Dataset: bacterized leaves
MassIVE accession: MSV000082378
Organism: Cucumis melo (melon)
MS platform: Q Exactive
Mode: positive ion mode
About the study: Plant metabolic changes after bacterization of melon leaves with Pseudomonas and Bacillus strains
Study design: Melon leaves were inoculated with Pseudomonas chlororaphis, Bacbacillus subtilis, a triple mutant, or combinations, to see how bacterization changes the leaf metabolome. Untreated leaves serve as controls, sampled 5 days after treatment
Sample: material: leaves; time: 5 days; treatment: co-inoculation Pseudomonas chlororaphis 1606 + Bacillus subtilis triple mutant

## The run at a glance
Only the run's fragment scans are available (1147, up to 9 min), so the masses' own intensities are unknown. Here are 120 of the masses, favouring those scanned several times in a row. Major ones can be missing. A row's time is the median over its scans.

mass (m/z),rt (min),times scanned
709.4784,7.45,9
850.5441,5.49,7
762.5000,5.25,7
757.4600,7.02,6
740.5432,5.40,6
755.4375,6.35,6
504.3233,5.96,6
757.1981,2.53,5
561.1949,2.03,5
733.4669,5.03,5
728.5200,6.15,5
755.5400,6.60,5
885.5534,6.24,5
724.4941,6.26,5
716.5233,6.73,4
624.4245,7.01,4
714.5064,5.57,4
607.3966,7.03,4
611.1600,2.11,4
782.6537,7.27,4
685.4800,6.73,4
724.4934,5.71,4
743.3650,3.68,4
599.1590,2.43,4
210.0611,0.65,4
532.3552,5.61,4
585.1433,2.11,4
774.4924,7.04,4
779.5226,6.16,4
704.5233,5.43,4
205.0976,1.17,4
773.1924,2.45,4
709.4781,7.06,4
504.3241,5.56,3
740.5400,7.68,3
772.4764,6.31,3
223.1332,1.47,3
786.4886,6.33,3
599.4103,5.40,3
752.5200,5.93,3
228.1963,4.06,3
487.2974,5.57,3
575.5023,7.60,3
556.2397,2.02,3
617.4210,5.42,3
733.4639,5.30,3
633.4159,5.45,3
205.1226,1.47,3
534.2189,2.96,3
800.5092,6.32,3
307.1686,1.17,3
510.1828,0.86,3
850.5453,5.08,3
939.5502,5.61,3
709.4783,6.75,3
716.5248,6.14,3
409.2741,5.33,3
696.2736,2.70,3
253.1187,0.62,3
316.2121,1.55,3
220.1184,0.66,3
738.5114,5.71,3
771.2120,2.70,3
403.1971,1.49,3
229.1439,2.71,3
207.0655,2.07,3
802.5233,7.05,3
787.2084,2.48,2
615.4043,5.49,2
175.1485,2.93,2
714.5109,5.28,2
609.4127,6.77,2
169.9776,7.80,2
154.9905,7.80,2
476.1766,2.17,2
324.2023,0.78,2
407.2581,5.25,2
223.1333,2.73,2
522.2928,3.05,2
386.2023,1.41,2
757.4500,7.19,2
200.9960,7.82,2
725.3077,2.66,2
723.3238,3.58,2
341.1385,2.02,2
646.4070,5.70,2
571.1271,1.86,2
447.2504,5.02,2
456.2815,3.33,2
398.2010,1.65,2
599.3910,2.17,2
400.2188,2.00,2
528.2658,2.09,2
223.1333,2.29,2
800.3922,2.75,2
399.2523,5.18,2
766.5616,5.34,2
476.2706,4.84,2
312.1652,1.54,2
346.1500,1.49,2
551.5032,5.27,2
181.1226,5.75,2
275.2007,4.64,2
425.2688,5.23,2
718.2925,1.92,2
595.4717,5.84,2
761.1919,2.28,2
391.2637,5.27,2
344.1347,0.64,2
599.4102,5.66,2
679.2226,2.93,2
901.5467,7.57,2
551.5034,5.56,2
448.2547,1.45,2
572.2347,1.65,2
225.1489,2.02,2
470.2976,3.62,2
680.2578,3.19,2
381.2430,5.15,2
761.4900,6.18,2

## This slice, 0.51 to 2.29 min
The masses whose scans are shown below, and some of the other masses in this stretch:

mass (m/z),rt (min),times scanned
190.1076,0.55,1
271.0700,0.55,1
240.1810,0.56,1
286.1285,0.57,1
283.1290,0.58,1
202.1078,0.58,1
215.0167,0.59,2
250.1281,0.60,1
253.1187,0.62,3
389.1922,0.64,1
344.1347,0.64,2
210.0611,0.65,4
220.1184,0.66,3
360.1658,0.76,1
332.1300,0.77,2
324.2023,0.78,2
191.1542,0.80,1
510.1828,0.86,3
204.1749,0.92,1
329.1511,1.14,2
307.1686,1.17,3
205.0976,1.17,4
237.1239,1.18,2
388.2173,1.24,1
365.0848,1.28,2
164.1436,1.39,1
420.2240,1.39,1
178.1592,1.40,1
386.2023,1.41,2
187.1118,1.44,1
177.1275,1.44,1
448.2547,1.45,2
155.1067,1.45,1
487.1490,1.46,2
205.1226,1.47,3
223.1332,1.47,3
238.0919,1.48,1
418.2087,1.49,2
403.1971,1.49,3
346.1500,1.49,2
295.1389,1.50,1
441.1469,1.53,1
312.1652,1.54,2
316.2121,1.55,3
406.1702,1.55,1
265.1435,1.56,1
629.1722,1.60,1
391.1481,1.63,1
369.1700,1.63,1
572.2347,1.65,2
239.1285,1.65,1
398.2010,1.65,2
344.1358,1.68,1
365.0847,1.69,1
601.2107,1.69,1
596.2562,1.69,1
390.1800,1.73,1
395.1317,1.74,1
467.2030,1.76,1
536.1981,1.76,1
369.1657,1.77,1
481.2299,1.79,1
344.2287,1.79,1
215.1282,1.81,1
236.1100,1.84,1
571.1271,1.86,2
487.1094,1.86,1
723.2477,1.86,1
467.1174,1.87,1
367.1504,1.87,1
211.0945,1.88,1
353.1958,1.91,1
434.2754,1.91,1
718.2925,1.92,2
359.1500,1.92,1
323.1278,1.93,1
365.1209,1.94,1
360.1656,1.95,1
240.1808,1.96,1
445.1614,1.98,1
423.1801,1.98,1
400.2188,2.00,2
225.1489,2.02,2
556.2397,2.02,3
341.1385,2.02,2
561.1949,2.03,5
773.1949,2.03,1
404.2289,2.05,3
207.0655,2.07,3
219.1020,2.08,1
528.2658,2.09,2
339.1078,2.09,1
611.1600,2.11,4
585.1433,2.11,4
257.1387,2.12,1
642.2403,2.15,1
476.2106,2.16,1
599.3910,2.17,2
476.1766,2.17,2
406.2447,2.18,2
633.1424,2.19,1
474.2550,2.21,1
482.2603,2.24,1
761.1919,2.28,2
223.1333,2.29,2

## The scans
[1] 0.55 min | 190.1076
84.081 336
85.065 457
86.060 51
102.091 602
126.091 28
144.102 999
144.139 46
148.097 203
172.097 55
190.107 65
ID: Composition C8H16NO4+; not identified further.
Peak assignments: 84.081 C5H10N+; 85.065 C5H9O+; 86.060 C4H8NO+; 102.091 C5H12NO+ (loss of C3H4O3); 144.102 C7H14NO2+ (loss of CH2O2); 148.097 C6H14NO3+ (loss of C2H2O); 172.097 C8H14NO3+ (loss of H2O); 190.107 C8H16NO4+ precursor

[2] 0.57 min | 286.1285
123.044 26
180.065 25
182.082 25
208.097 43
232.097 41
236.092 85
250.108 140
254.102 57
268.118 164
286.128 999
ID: Ion C13H20NO6+, likely [M+H]+ of C13H19NO6; structure open.
Peak assignments: 123.044 C7H7O2+; 180.065 C9H10NO3+; 182.082 C9H12NO3+; 208.097 C11H14NO3+ (loss of C2H6O3); 232.097 C13H14NO3+ (loss of 3 H2O); 236.092 C12H14NO4+; 250.108 C13H16NO4+ (loss of 2 H2O); 254.102 C12H16NO5+ (loss of CH4O); 268.118 C13H18NO5+ (loss of H2O); 286.128 C13H20NO6+ precursor

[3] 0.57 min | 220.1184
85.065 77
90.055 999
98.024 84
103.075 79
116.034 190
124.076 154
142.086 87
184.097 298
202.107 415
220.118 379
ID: Putatively pantothenic acid (C9H17NO5, [M+H]+): CC(C)(CO)C(O)C(=O)NCCC(=O)O Stereochemistry is not determined. Belongs to Organooxygen compounds.
Peak assignments: 85.065 C5H9O+; 90.055 C3H8NO2+; 98.024 C4H4NO2+; 103.075 C5H11O2+ from *C(O)C(C)(C)CO; 116.034 C4H6NO3+ from *C(=O)NCCC(=O)O; 124.076 C7H10NO+; 142.086 C7H12NO2+ (loss of C2H6O3); 184.097 C9H14NO3+ (loss of 2 H2O); 202.107 C9H16NO4+ (loss of H2O); 220.118 C9H18NO5+ precursor

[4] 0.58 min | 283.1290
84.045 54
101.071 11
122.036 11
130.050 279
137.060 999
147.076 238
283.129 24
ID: Ion C13H19N2O5+, likely [M+H]+ of C13H18N2O5; structure open. Likely class: Carboxylic acids and derivatives.
Chance of each structure for C13H18N2O5 [M+H]+: 0.13 COc1cc(CNC(CCC(N)=O)C(=O)O)ccc1O; 0.06 COc1cc(CNC(=O)CCC(N)C(=O)O)ccc1O (in silico); 0.81 not listed
Peak assignments: 84.045 C4H6NO+; 130.050 C5H8NO3+; 137.060 C8H9O2+; 147.076 C5H11N2O3+; 283.129 C13H19N2O5+ precursor

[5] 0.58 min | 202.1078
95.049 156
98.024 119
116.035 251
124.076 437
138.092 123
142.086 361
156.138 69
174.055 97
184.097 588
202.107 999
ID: Comes out with scan 3, and the two masses fit one molecule, C9H17NO5, as [M+H]+ there and [M+H-H2O]+ here. That would make the ion C9H16NO4+.
Peak assignments: 95.049 C6H7O+; 98.024 C4H4NO2+; 116.035 C4H6NO3+ (loss of C5H10O); 124.076 C7H10NO+ (loss of C2H6O3); 138.092 C8H12NO+ (loss of CH2O2 + H2O); 142.086 C7H12NO2+ (loss of C2H4O2); 184.097 C9H14NO3+ (loss of H2O); 202.107 C9H16NO4+ precursor

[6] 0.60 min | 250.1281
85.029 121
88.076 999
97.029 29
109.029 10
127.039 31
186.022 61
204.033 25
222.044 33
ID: Ion C10H20NO6+, likely [M+H]+ of C10H19NO6; structure open.
Chance of each structure for C10H19NO6 [M+H]+: 0.09 2-(hydroxymethyl)-6-morpholin-4-yloxane-3,4,5-triol, OCC1OC(N2CCOCC2)C(O)C(O)C1O; 0.03 N-[3,4,5-trihydroxy-6-(hydroxymethyl)oxan-2-yl]butanamide, CCCC(=O)NC1OC(CO)C(O)C(O)C1O; 0.88 not listed
Peak assignments: 85.029 C4H5O2+; 88.076 C4H10NO+

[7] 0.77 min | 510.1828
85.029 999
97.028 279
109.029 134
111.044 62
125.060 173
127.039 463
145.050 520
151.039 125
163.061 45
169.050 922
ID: Level 3: related to the [M+NH4]+ ion of Orcinol gentiobioside, Cc1cc(O)cc(OC2OC(COC3OC(CO)C(O)C(O)C3O)C(O)C(O)C2O)c1, with +CO2 (+43.9898 Da). So [M+NH4]+ of C20H28O14. The formula is firmer than the structure.
Peak assignments: 85.029 C4H5O2+; 97.028 C5H5O2+; 109.029 C6H5O2+; 125.060 C7H9O2+; 127.039 C6H7O3+; 145.050 C6H9O4+; 151.039 C8H7O3+; 163.061 C6H11O5+; 169.050 C8H9O4+

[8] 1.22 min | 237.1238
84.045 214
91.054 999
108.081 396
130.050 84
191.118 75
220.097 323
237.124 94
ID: Ion C12H17N2O3+, likely [M+H]+ of C12H16N2O3; structure open. Likely class: Carboxylic acids and derivatives.
Chance of each structure for C12H16N2O3 [M+H]+: 0.22 2-amino-5-(benzylamino)-5-oxopentanoic acid, NC(CCC(=O)NCc1ccccc1)C(=O)O (in silico); 0.78 not listed
Peak assignments: 84.045 C4H6NO+; 91.054 C7H7+; 108.081 C7H10N+; 130.050 C5H8NO3+; 191.118 C11H15N2O+ (loss of CH2O2); 220.097 C12H14NO3+ (loss of NH3); 237.124 C12H17N2O3+ precursor

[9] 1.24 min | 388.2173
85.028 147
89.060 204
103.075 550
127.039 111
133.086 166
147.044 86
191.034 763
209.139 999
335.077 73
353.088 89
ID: Ion C15H34NO10+, likely [M+NH4]+ of C15H30O10; structure open. Likely class: Organooxygen compounds.
Chance of each structure for C15H30O10 [M+NH4]+: 0.22 COCCOCCOCCOCCOC1OC(CO)C(O)C(O)C1O (in silico); 0.78 not listed
Peak assignments: 85.028 C4H5O2+; 89.060 C4H9O2+; 103.075 C5H11O2+; 127.039 C6H7O3+; 133.086 C6H13O3+; 147.044 C9H7O2+; 191.034 C10H7O4+; 209.139 C9H21O5+

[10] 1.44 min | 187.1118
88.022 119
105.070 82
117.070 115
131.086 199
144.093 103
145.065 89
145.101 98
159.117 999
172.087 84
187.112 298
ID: Composition C13H15O+; not identified further.
Peak assignments: 105.070 C8H9+ (loss of C5H6O); 117.070 C9H9+ (loss of C4H6O); 131.086 C10H11+ (loss of C3H4O); 144.093 C11H12+•; 145.065 C10H9O+ (loss of C3H6); 145.101 C11H13+ (loss of C2H2O); 159.117 C12H15+ (loss of CO); 187.112 C13H15O+ precursor

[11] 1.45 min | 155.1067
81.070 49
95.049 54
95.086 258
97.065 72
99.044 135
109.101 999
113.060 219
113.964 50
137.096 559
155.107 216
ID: Ion C9H15O2+, likely [M+H]+ of C9H14O2; structure open.
Chance of each structure for C9H14O2 [M+H]+: 0.43 2-nonen-4-olide, CCCCCC1C=CC(=O)O1; 0.05 2-butan-2-yl-2,3-dihydropyran-6-one, CCC(C)C1CC=CC(=O)O1; 0.03 2-butyl-3-methyl-2H-furan-5-one, CCCCC1OC(=O)C=C1C; 0.49 not listed
Peak assignments: 81.070 C6H9+ (loss of C3H6O2); 95.049 C6H7O+ (loss of C3H8O); 95.086 C7H11+ (loss of C2H4O2); 97.065 C6H9O+ (loss of C3H6O); 99.044 C5H7O2+ (loss of C4H8); 109.101 C8H13+ (loss of CH2O2); 113.060 C6H9O2+ (loss of C3H6); 137.096 C9H13O+ (loss of H2O); 155.107 C9H15O2+ precursor

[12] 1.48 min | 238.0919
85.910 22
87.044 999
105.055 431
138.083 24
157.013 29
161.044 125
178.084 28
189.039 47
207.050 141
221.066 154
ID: Ion C8H16NO7+, likely [M+NH4]+ of C8H12O7; structure open. Likely class: Carboxylic acids and derivatives.
Peak assignments: 87.044 C4H7O2+; 105.055 C4H9O3+; 161.044 C6H9O5+ (loss of C2H7NO2); 189.039 C7H9O6+; 207.050 C7H11O7+ (loss of CH5N); 221.066 C8H13O7+ (loss of NH3)

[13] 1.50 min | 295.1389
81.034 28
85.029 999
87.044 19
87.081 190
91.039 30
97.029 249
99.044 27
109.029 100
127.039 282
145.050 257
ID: Ion C12H23O8+, likely [M+H]+ of C12H22O8; structure open.
Peak assignments: 85.029 C4H5O2+; 87.081 C5H11O+; 97.029 C5H5O2+; 109.029 C6H5O2+; 127.039 C6H7O3+; 145.050 C6H9O4+

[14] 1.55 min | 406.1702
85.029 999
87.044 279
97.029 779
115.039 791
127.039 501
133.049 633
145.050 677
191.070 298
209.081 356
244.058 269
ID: Tentatively OC1COC(OCC2OC(Oc3ccccc3)C(O)C(O)C2O)C(O)C1O or a related isomer (C17H24O10, [M+NH4]+).
Chance of each structure for C17H24O10 [M+NH4]+: 0.43 OC1COC(OCC2OC(Oc3ccccc3)C(O)C(O)C2O)C(O)C1O; 0.22 OCC1OC(OCC2OC(Oc3ccccc3)C(O)C(O)C2O)C(O)C1O; 0.04 OCC1(O)COC(OCC2OC(Oc3ccccc3)C(O)C(O)C2O)C1O; 0.31 not listed
Peak assignments: 85.029 C4H5O2+; 87.044 C4H7O2+; 97.029 C5H5O2+; 115.039 C5H7O3+; 127.039 C6H7O3+; 133.049 C5H9O4+; 145.050 C6H9O4+; 191.070 C11H11O3+; 209.081 C11H13O4+; 244.058 C10H12O7+•

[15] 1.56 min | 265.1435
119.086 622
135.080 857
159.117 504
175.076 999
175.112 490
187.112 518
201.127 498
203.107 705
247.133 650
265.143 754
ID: Composition C15H21O4+; not identified further.
Peak assignments: 119.086 C9H11+; 135.080 C9H11O+; 159.117 C12H15+; 175.076 C11H11O2+ (loss of C4H10O2); 175.112 C12H15O+ (loss of C3H6O3); 187.112 C13H15O+ (loss of C2H6O3); 201.127 C14H17O+ (loss of CH2O2 + H2O); 203.107 C13H15O2+ (loss of C2H6O2); 247.133 C15H19O3+ (loss of H2O); 265.143 C15H21O4+ precursor

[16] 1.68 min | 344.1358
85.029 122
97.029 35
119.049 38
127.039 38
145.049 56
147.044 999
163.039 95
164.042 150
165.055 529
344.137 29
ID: Tentatively Coumaroyl Hexoside, O=C(C=Cc1ccc(O)cc1)OC1OC(CO)C(O)C(O)C1O or a related isomer (C15H18O8, [M+NH4]+). Likely class: Cinnamic acids and derivatives.
Peak assignments: 85.029 C4H5O2+; 145.049 C6H9O4+; 147.044 C9H7O2+; 163.039 C9H7O3+; 165.055 C9H9O3+; 344.137 C15H22NO8+ precursor

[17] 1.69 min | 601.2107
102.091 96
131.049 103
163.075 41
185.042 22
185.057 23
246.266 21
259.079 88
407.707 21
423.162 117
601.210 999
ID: Ion C25H38NaO15+, likely [M+Na]+ of C25H38O15; structure open.
Peak assignments: 131.049 C9H7O+; 163.075 C10H11O2+; 185.042 C6H10NaO5+; 185.057 C10H10NaO2+; 259.079 C9H16NaO7+; 423.162 C19H28NaO9+; 601.210 C25H38NaO15+ precursor

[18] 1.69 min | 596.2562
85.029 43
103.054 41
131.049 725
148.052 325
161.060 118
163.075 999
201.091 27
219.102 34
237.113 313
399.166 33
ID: Appears at about the same time as scan 17, and the two masses fit one molecule, C25H38O15, as [M+Na]+ there and [M+NH4]+ here. That would make the ion C25H42NO15+.
Peak assignments: 85.029 C4H5O2+; 103.054 C8H7+; 131.049 C9H7O+; 148.052 C9H8O2+•; 161.060 C10H9O2+; 163.075 C10H11O2+; 237.113 C13H17O4+

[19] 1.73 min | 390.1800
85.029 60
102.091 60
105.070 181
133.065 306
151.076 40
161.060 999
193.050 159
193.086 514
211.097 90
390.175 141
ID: Fragments with one fitting formula: 105.070 C8H9+, 85.029 C4H5O2+.

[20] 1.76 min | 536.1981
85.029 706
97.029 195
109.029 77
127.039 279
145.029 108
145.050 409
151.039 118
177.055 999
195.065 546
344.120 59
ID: Ion C22H34NO14+, likely [M+NH4]+ of C22H30O14; structure open. Likely class: Organooxygen compounds.
Chance of each structure for C22H30O14 [M+NH4]+: 0.07 COc1cc(C=CC(=O)O)ccc1OC1OC(COC2OC(CO)C(O)C(O)C2O)C(O)C(O)C1O (in silico); 0.04 COc1cc(C=CC(=O)O)ccc1OC1OC(CO)C(OC2OC(CO)C(O)C(O)C2O)C(O)C1O; 0.03 COc1cc(C=CC(=O)O)ccc1OC1OC(CO)C(O)C(O)C1OC1OC(CO)C(O)C(O)C1O (in silico); 0.86 not listed
Peak assignments: 85.029 C4H5O2+; 97.029 C5H5O2+; 109.029 C6H5O2+; 127.039 C6H7O3+; 145.029 C9H5O2+; 145.050 C6H9O4+; 151.039 C8H7O3+; 177.055 C10H9O3+; 195.065 C10H11O4+; 344.120 C11H22NO11+

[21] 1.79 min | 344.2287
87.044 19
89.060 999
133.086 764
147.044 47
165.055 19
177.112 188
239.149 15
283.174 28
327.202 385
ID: heptaethylene glycol, OCCOCCOCCOCCOCCOCCOCCO; C14H30O8, [M+NH4]+. No standard was run. Likely class: Organooxygen compounds.
Chance of each structure for C14H30O8 [M+NH4]+: 0.96 heptaethylene glycol, OCCOCCOCCOCCOCCOCCOCCO; 0.04 not listed
Peak assignments: 89.060 C4H9O2+ from *CCOCCO; 133.086 C6H13O3+ from *CCOCCOCCO; 147.044 C9H7O2+; 177.112 C8H17O4+ from *CCOCCOCCOCCO; 327.202 C14H31O8+ (loss of NH3)

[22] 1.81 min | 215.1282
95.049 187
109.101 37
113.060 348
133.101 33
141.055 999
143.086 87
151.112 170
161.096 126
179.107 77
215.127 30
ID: Tentative composition C11H19O4+. This spectrum alone may not be enough to confirm it.
Peak assignments: 95.049 C6H7O+; 113.060 C6H9O2+; 141.055 C7H9O3+ (loss of C4H10O); 143.086 C11H11+; 151.112 C10H15O+ (loss of CH2O2 + H2O); 161.096 C11H13O+ (loss of 3 H2O); 179.107 C11H15O2+ (loss of 2 H2O); 215.127 C11H19O4+ precursor

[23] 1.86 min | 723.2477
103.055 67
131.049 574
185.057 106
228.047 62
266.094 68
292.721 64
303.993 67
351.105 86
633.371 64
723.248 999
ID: Ion C32H44NaO17+, likely [M+Na]+ of C32H44O17; structure open. Another ion of the same compound would help confirm this.
Peak assignments: 103.055 C8H7+; 131.049 C9H7O+; 185.057 C10H10NaO2+; 266.094 C17H14O3+•; 351.105 C15H20NaO8+; 723.248 C32H44NaO17+ precursor

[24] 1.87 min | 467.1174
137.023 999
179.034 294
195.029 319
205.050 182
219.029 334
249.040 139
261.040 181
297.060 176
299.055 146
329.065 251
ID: Ion C21H23O12+, likely [M+H]+ of C21H22O12; structure open.
Peak assignments: 137.023 C7H5O3+; 179.034 C9H7O4+; 195.029 C9H7O5+; 205.050 C11H9O4+; 219.029 C11H7O5+; 249.040 C12H9O6+; 261.040 C13H9O6+; 297.060 C13H13O8+; 299.055 C16H11O6+; 329.065 C17H13O7+

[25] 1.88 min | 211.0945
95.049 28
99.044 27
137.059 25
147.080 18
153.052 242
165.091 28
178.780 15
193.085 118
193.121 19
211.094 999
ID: Ion C9H16NaO4+, likely [M+Na]+ of C9H16O4; structure open.
Peak assignments: 95.049 C6H7O+; 99.044 C5H7O2+; 137.059 C8H9O2+; 153.052 C6H10NaO3+ (loss of C3H6O); 193.085 C9H14NaO3+ (loss of H2O); 211.094 C9H16NaO4+ precursor

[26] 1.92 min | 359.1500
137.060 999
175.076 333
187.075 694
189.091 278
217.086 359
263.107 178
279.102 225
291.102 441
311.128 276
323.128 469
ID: Putatively pinoresinol (C20H22O6, [M+H]+): c1c(C2OCC3C(c4ccc(O)c(OC)c4)OCC23)ccc(O)c1OC. Class: Furanoid lignans.
Peak assignments: 137.060 C8H9O2+; 175.076 C11H11O2+; 187.075 C12H11O2+; 189.091 C12H13O2+; 217.086 C13H13O3+; 263.107 C18H15O2+; 279.102 C18H15O3+; 291.102 C19H15O3+; 311.128 C19H19O4+ (loss of CH4O2); 323.128 C20H19O4+ (loss of 2 H2O)

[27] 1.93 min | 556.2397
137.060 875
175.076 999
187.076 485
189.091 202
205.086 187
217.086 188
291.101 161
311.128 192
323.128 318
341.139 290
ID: [M+NH4]+ of C26H34O12; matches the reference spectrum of COc1cc(C(O)C2COC(c3ccc(OC4OC(CO)C(O)C(O)C4O)c(OC)c3)C2CO)ccc1O. Stereochemistry is not determined. Compound class: Lignans, neolignans and related compounds > Lignan glycosides.
Peak assignments: 137.060 C8H9O2+; 175.076 C11H11O2+; 187.076 C12H11O2+; 189.091 C12H13O2+; 205.086 C12H13O3+; 217.086 C13H13O3+; 291.101 C19H15O3+

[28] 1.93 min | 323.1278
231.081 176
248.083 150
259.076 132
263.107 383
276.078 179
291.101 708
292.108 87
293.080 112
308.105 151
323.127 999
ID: Elutes with scan 26, and the two masses fit one molecule, C20H22O6, as [M+H]+ there and [M+H-2H2O]+ here. That would make the ion C20H19O4+.
Peak assignments: 231.081 C17H11O+ (loss of C3H8O3); 248.083 C17H12O2+•; 259.076 C18H11O2+; 263.107 C18H15O2+ (loss of C2H4O2); 276.078 C18H12O3+•; 291.101 C19H15O3+ (loss of CH4O); 292.108 C19H16O3+•; 293.080 C18H13O4+ (loss of C2H6); 308.105 C19H16O4+•; 323.127 C20H19O4+ precursor

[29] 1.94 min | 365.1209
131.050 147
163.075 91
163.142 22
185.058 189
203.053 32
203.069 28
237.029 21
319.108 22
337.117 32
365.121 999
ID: Ion C16H22NaO8+, likely [M+Na]+ of C16H22O8; structure open.
Peak assignments: 131.050 C9H7O+; 163.075 C10H11O2+; 185.058 C10H10NaO2+; 203.053 C6H12NaO6+; 203.069 C10H12NaO3+; 365.121 C16H22NaO8+ precursor

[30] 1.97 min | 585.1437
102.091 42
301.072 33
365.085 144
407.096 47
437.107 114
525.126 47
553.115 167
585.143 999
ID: Tentative composition C23H30NaO16+.
Peak assignments: 301.072 C16H13O6+; 525.126 C23H25O14+; 553.115 C22H26NaO15+ (loss of CH4O); 585.143 C23H30NaO16+ precursor

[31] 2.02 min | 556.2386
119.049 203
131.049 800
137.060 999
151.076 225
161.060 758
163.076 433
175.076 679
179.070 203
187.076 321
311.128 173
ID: Tentatively COc1cc(C(OC2OC(CO)C(O)C(O)C2O)C(CO)Oc2ccc(C=CCO)cc2OC)ccc1O or a related isomer (C26H34O12, [M+NH4]+).
Peak assignments: 119.049 C8H7O+; 131.049 C9H7O+; 137.060 C8H9O2+; 151.076 C9H11O2+; 161.060 C10H9O2+; 163.076 C10H11O2+; 175.076 C11H11O2+; 179.070 C10H11O3+; 187.076 C12H11O2+

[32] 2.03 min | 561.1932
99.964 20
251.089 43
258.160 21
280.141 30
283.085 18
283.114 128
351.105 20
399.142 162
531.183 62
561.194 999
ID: Appears at about the same time as scan 27, and the two masses fit one molecule, C26H34O12, as [M+NH4]+ there and [M+Na]+ here. The ion is then C26H34NaO12+.
Chance of each structure for C26H34O12 [M+Na]+: 0.45 Citrusin A, COc1cc(C=CCO)ccc1OC(CO)C(O)c1ccc(OC2OC(CO)C(O)C(O)C2O)c(OC)c1; 0.05 COc1ccc(C=CCO)cc1OC(CO)C(O)c1ccc(OC2OC(CO)C(O)C(O)C2O)c(OC)c1; 0.03 COc1cc(C(O)C(COC2OC(CO)C(O)C(O)C2O)Oc2ccc(C=CCO)cc2OC)ccc1O; 0.47 not listed
Peak assignments: 251.089 C11H16NaO5+; 283.114 C12H20NaO6+; 351.105 C15H20NaO8+; 399.142 C20H24NaO7+; 531.183 C25H32NaO11+ (loss of CH2O); 561.194 C26H34NaO12+ precursor

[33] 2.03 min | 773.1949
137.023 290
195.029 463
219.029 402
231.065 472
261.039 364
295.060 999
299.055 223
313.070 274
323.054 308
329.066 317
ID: Ion C36H37O19+, likely [M+H]+ of C36H36O19; structure open.
Peak assignments: 137.023 C7H5O3+; 195.029 C9H7O5+; 219.029 C11H7O5+; 231.065 C13H11O4+; 261.039 C13H9O6+; 295.060 C17H11O5+; 299.055 C16H11O6+; 313.070 C17H13O6+; 323.054 C18H11O6+; 329.066 C17H13O7+

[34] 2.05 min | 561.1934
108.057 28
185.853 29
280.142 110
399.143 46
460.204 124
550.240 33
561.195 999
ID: Comes out with scan 27, and the two masses fit one molecule, C26H34O12, as [M+NH4]+ there and [M+Na]+ here. That would make the ion C26H34NaO12+.

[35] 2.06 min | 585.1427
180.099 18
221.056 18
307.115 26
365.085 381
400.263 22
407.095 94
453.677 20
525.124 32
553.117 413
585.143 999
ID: Tentative composition C23H30NaO16+.
Peak assignments: 307.115 C14H20NaO6+; 365.085 C15H18NaO9+; 553.117 C22H26NaO15+ (loss of CH4O); 585.143 C23H30NaO16+ precursor

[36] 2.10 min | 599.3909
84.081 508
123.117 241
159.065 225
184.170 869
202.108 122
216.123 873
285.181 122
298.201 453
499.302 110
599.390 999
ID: Tentative composition C31H55N2O9+.
Peak assignments: 84.081 C5H10N+; 123.117 C9H15+; 159.065 C7H11O4+; 184.170 C11H22NO+; 202.108 C9H16NO4+; 216.123 C10H18NO4+; 285.181 C14H25N2O4+; 298.201 C16H28NO4+; 499.302 C25H43N2O8+; 599.390 C31H55N2O9+ precursor

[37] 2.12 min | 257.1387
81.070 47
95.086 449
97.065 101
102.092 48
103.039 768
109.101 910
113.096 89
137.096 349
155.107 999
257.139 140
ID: Tentative composition C13H21O5+.
Peak assignments: 81.070 C6H9+; 95.086 C7H11+; 97.065 C6H9O+; 103.039 C4H7O3+; 109.101 C8H13+; 113.096 C7H13O+; 137.096 C9H13O+; 155.107 C9H15O2+; 257.139 C13H21O5+ precursor

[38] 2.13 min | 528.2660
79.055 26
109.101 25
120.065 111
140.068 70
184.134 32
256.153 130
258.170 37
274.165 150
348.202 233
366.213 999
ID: Ion C22H42NO13+, likely [M+H]+ of C22H41NO13; structure open.
Peak assignments: 120.065 C4H10NO3+; 256.153 C13H22NO4+; 274.165 C13H24NO5+; 348.202 C16H30NO7+; 366.213 C16H32NO8+

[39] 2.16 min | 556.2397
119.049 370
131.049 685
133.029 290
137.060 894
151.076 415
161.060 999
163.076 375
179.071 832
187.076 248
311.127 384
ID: Tentatively COc1cc(C(OC2OC(CO)C(O)C(O)C2O)C(CO)Oc2ccc(C=CCO)cc2OC)ccc1O or a related isomer (C26H34O12, [M+NH4]+).
Peak assignments: 119.049 C8H7O+; 131.049 C9H7O+; 133.029 C8H5O2+; 137.060 C8H9O2+; 151.076 C9H11O2+; 161.060 C10H9O2+; 163.076 C10H11O2+; 179.071 C10H11O3+; 187.076 C12H11O2+

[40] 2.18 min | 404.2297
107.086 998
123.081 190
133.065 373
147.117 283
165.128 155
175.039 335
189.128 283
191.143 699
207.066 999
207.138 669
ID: Ion C19H34NO8+, likely [M+NH4]+ of C19H30O8; structure open.
Peak assignments: 107.086 C8H11+; 123.081 C8H11O+; 133.065 C9H9O+; 147.117 C11H15+; 165.128 C11H17O+; 175.039 C10H7O3+; 189.128 C13H17O+; 191.143 C13H19O+; 207.066 C11H11O4+; 207.138 C13H19O2+

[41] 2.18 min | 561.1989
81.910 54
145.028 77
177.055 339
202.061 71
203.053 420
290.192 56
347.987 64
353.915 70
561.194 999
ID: This mass peaks at the same time as that of scan 27, and together they fit one molecule, C26H34O12, as [M+NH4]+ there and [M+Na]+ here. The ion is then C26H34NaO12+.
Peak assignments: 145.028 C9H5O2+; 177.055 C10H9O3+; 202.061 C10H11NaO3+•; 203.053 C6H12NaO6+; 561.194 C26H34NaO12+ precursor

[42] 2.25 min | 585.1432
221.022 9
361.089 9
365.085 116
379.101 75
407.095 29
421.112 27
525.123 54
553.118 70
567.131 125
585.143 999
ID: Ion C23H30NaO16+, likely [M+Na]+ of C23H30O16; structure open.
Peak assignments: 361.089 C16H18NaO8+; 407.095 C17H20NaO10+; 553.118 C22H26NaO15+ (loss of CH4O); 567.131 C23H28NaO15+ (loss of H2O); 585.143 C23H30NaO16+ precursor

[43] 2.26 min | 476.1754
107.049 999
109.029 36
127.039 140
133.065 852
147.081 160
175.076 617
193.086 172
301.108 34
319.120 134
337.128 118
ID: Tentative composition C20H30NO12+.
Peak assignments: 107.049 C7H7O+; 127.039 C6H7O3+; 133.065 C9H9O+; 147.081 C10H11O+; 175.076 C11H11O2+; 193.086 C11H13O3+; 319.120 C17H19O6+; 337.128 C17H21O7+

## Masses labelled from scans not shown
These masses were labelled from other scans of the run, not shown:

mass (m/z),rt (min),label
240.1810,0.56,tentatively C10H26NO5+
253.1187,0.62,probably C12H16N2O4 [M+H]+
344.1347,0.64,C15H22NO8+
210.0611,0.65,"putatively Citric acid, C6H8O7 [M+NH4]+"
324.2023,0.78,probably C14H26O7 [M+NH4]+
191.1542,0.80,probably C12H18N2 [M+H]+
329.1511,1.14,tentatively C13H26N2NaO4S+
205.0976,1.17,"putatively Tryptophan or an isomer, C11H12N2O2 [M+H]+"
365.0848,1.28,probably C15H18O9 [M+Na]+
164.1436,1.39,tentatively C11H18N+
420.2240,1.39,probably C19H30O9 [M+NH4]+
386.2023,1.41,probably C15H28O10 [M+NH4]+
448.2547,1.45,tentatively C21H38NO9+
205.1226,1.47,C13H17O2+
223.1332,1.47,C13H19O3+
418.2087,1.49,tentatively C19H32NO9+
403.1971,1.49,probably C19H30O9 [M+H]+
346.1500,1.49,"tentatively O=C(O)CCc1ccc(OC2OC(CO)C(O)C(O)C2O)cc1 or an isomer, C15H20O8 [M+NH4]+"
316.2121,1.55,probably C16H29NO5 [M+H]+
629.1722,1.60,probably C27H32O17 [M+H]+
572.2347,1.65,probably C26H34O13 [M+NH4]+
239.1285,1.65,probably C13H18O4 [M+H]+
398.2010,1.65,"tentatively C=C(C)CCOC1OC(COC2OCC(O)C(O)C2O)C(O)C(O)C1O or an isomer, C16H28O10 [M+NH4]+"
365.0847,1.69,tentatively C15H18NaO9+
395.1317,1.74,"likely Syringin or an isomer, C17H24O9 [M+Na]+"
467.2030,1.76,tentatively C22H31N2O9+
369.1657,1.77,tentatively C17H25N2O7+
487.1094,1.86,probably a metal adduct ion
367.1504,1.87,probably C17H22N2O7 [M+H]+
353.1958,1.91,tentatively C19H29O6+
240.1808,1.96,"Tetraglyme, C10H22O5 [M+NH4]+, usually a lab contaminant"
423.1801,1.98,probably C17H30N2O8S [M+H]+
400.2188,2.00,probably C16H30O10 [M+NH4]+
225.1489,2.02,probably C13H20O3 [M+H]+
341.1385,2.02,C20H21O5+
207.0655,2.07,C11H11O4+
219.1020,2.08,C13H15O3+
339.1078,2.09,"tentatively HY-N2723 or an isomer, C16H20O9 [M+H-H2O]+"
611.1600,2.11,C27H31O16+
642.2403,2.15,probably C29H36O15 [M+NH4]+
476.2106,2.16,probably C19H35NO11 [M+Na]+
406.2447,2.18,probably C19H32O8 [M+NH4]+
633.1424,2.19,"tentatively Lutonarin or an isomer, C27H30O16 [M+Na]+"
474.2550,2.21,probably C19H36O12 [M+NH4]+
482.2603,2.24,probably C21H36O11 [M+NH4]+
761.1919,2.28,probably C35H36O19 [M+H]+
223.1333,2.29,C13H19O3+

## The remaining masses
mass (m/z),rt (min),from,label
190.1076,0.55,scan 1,C8H16NO4+
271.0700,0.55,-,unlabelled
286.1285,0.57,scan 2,probably C13H19NO6 [M+H]+
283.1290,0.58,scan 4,probably C13H18N2O5 [M+H]+
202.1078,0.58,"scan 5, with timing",probably [M+H-H2O]+ of the molecule that gives 220.1184 (putatively pantothenic acid)
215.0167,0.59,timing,probably [M+Na]+ of the molecule that gives 210.0611 (putatively Citric acid)
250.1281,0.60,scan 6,probably C10H19NO6 [M+H]+
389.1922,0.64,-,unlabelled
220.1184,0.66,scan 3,"putatively pantothenic acid, C9H17NO5 [M+H]+"
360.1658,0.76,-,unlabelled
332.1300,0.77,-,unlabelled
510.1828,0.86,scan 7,probably C20H28O14 [M+NH4]+
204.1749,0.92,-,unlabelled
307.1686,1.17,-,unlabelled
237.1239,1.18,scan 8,probably C12H16N2O3 [M+H]+
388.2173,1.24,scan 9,probably C15H30O10 [M+NH4]+
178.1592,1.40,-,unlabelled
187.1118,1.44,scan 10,C13H15O+
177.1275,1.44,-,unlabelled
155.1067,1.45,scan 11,probably C9H14O2 [M+H]+
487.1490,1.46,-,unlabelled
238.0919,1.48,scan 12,probably C8H12O7 [M+NH4]+
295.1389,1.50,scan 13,probably C12H22O8 [M+H]+
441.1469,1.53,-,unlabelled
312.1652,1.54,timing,probably [M+NH4]+ of the molecule that gives 295.1389 (C12H22O8)
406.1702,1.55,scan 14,"tentatively OC1COC(OCC2OC(Oc3ccccc3)C(O)C(O)C2O)C(O)C1O or an isomer, C17H24O10 [M+NH4]+"
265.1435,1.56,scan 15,C15H21O4+
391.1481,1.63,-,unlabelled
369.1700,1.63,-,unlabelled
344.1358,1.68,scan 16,"tentatively Coumaroyl Hexoside or an isomer, C15H18O8 [M+NH4]+"
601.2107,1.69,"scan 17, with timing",probably [M+Na]+ of the molecule that gives 596.2562 (C25H38O15)
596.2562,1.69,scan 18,probably C25H38O15 [M+NH4]+
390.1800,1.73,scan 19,unlabelled
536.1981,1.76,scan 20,probably C22H30O14 [M+NH4]+
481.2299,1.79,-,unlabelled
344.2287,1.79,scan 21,"heptaethylene glycol, C14H30O8 [M+NH4]+, usually a lab contaminant"
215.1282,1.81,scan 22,tentatively C11H19O4+
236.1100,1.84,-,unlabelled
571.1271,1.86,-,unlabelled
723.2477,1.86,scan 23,probably C32H44O17 [M+Na]+
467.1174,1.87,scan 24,probably C21H22O12 [M+H]+
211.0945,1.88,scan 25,probably C9H16O4 [M+Na]+
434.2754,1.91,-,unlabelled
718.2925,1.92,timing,probably [M+NH4]+ of the molecule that gives 723.2477 (C32H44O17)
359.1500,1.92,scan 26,"putatively pinoresinol, C20H22O6 [M+H]+"
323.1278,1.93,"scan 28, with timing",probably [M+H-2H2O]+ of the molecule that gives 359.1500 (putatively pinoresinol)
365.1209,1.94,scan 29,probably C16H22O8 [M+Na]+
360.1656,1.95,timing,probably [M+NH4]+ of the molecule that gives 365.1209 (C16H22O8)
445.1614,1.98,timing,probably [M+Na]+ of the molecule that gives 423.1801 (C17H30N2O8S)
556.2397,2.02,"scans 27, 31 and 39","putatively COc1cc(C(O)C2COC(c3ccc(OC4OC(CO)C(O)C(O)C4O)c(OC)c3)C2CO)ccc1O or an isomer, C26H34O12 [M+NH4]+"
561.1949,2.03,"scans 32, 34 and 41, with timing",probably [M+Na]+ of the molecule that gives 556.2397 (C26H34O12)
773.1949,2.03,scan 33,probably C36H36O19 [M+H]+
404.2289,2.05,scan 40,probably C19H30O8 [M+NH4]+
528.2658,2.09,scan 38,probably C22H41NO13 [M+H]+
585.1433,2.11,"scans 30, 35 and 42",probably C23H30O16 [M+Na]+
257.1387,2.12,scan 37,tentatively C13H21O5+
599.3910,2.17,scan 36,tentatively C31H55N2O9+
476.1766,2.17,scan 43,tentatively C20H30NO12+

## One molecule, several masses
- At 0.65 min, 2 masses probably come from one molecule, putatively Citric acid (C6H8O7): 210.0611 [M+NH4]+ and 215.0167 [M+Na]+.
- At 0.66 min, 2 masses probably come from one molecule, putatively pantothenic acid (C9H17NO5): 220.1184 [M+H]+ and 202.1078 [M+H-H2O]+.
- At 1.50 min, 2 masses probably come from one molecule, C12H22O8: 295.1389 [M+H]+ and 312.1652 [M+NH4]+.
- At 1.69 min, 2 masses probably come from one molecule, C25H38O15: 596.2562 [M+NH4]+ and 601.2107 [M+Na]+.
- At 1.86 min, 2 masses probably come from one molecule, C32H44O17: 723.2477 [M+Na]+ and 718.2925 [M+NH4]+.
- At 1.92 min, 2 masses probably come from one molecule, putatively pinoresinol (C20H22O6): 359.1500 [M+H]+ and 323.1278 [M+H-2H2O]+.
- At 1.94 min, 2 masses probably come from one molecule, C16H22O8: 365.1209 [M+Na]+ and 360.1656 [M+NH4]+.
- At 1.98 min, 2 masses probably come from one molecule, C17H30N2O8S: 423.1801 [M+H]+ and 445.1614 [M+Na]+.
- At 2.02 min, 2 masses probably come from one molecule, putatively COc1cc(C(O)C2COC(c3ccc(OC4OC(CO)C(O)C(O)C4O)c(OC)c3)C2CO)ccc1O or an isomer (C26H34O12): 556.2397 [M+NH4]+ and 561.1949 [M+Na]+.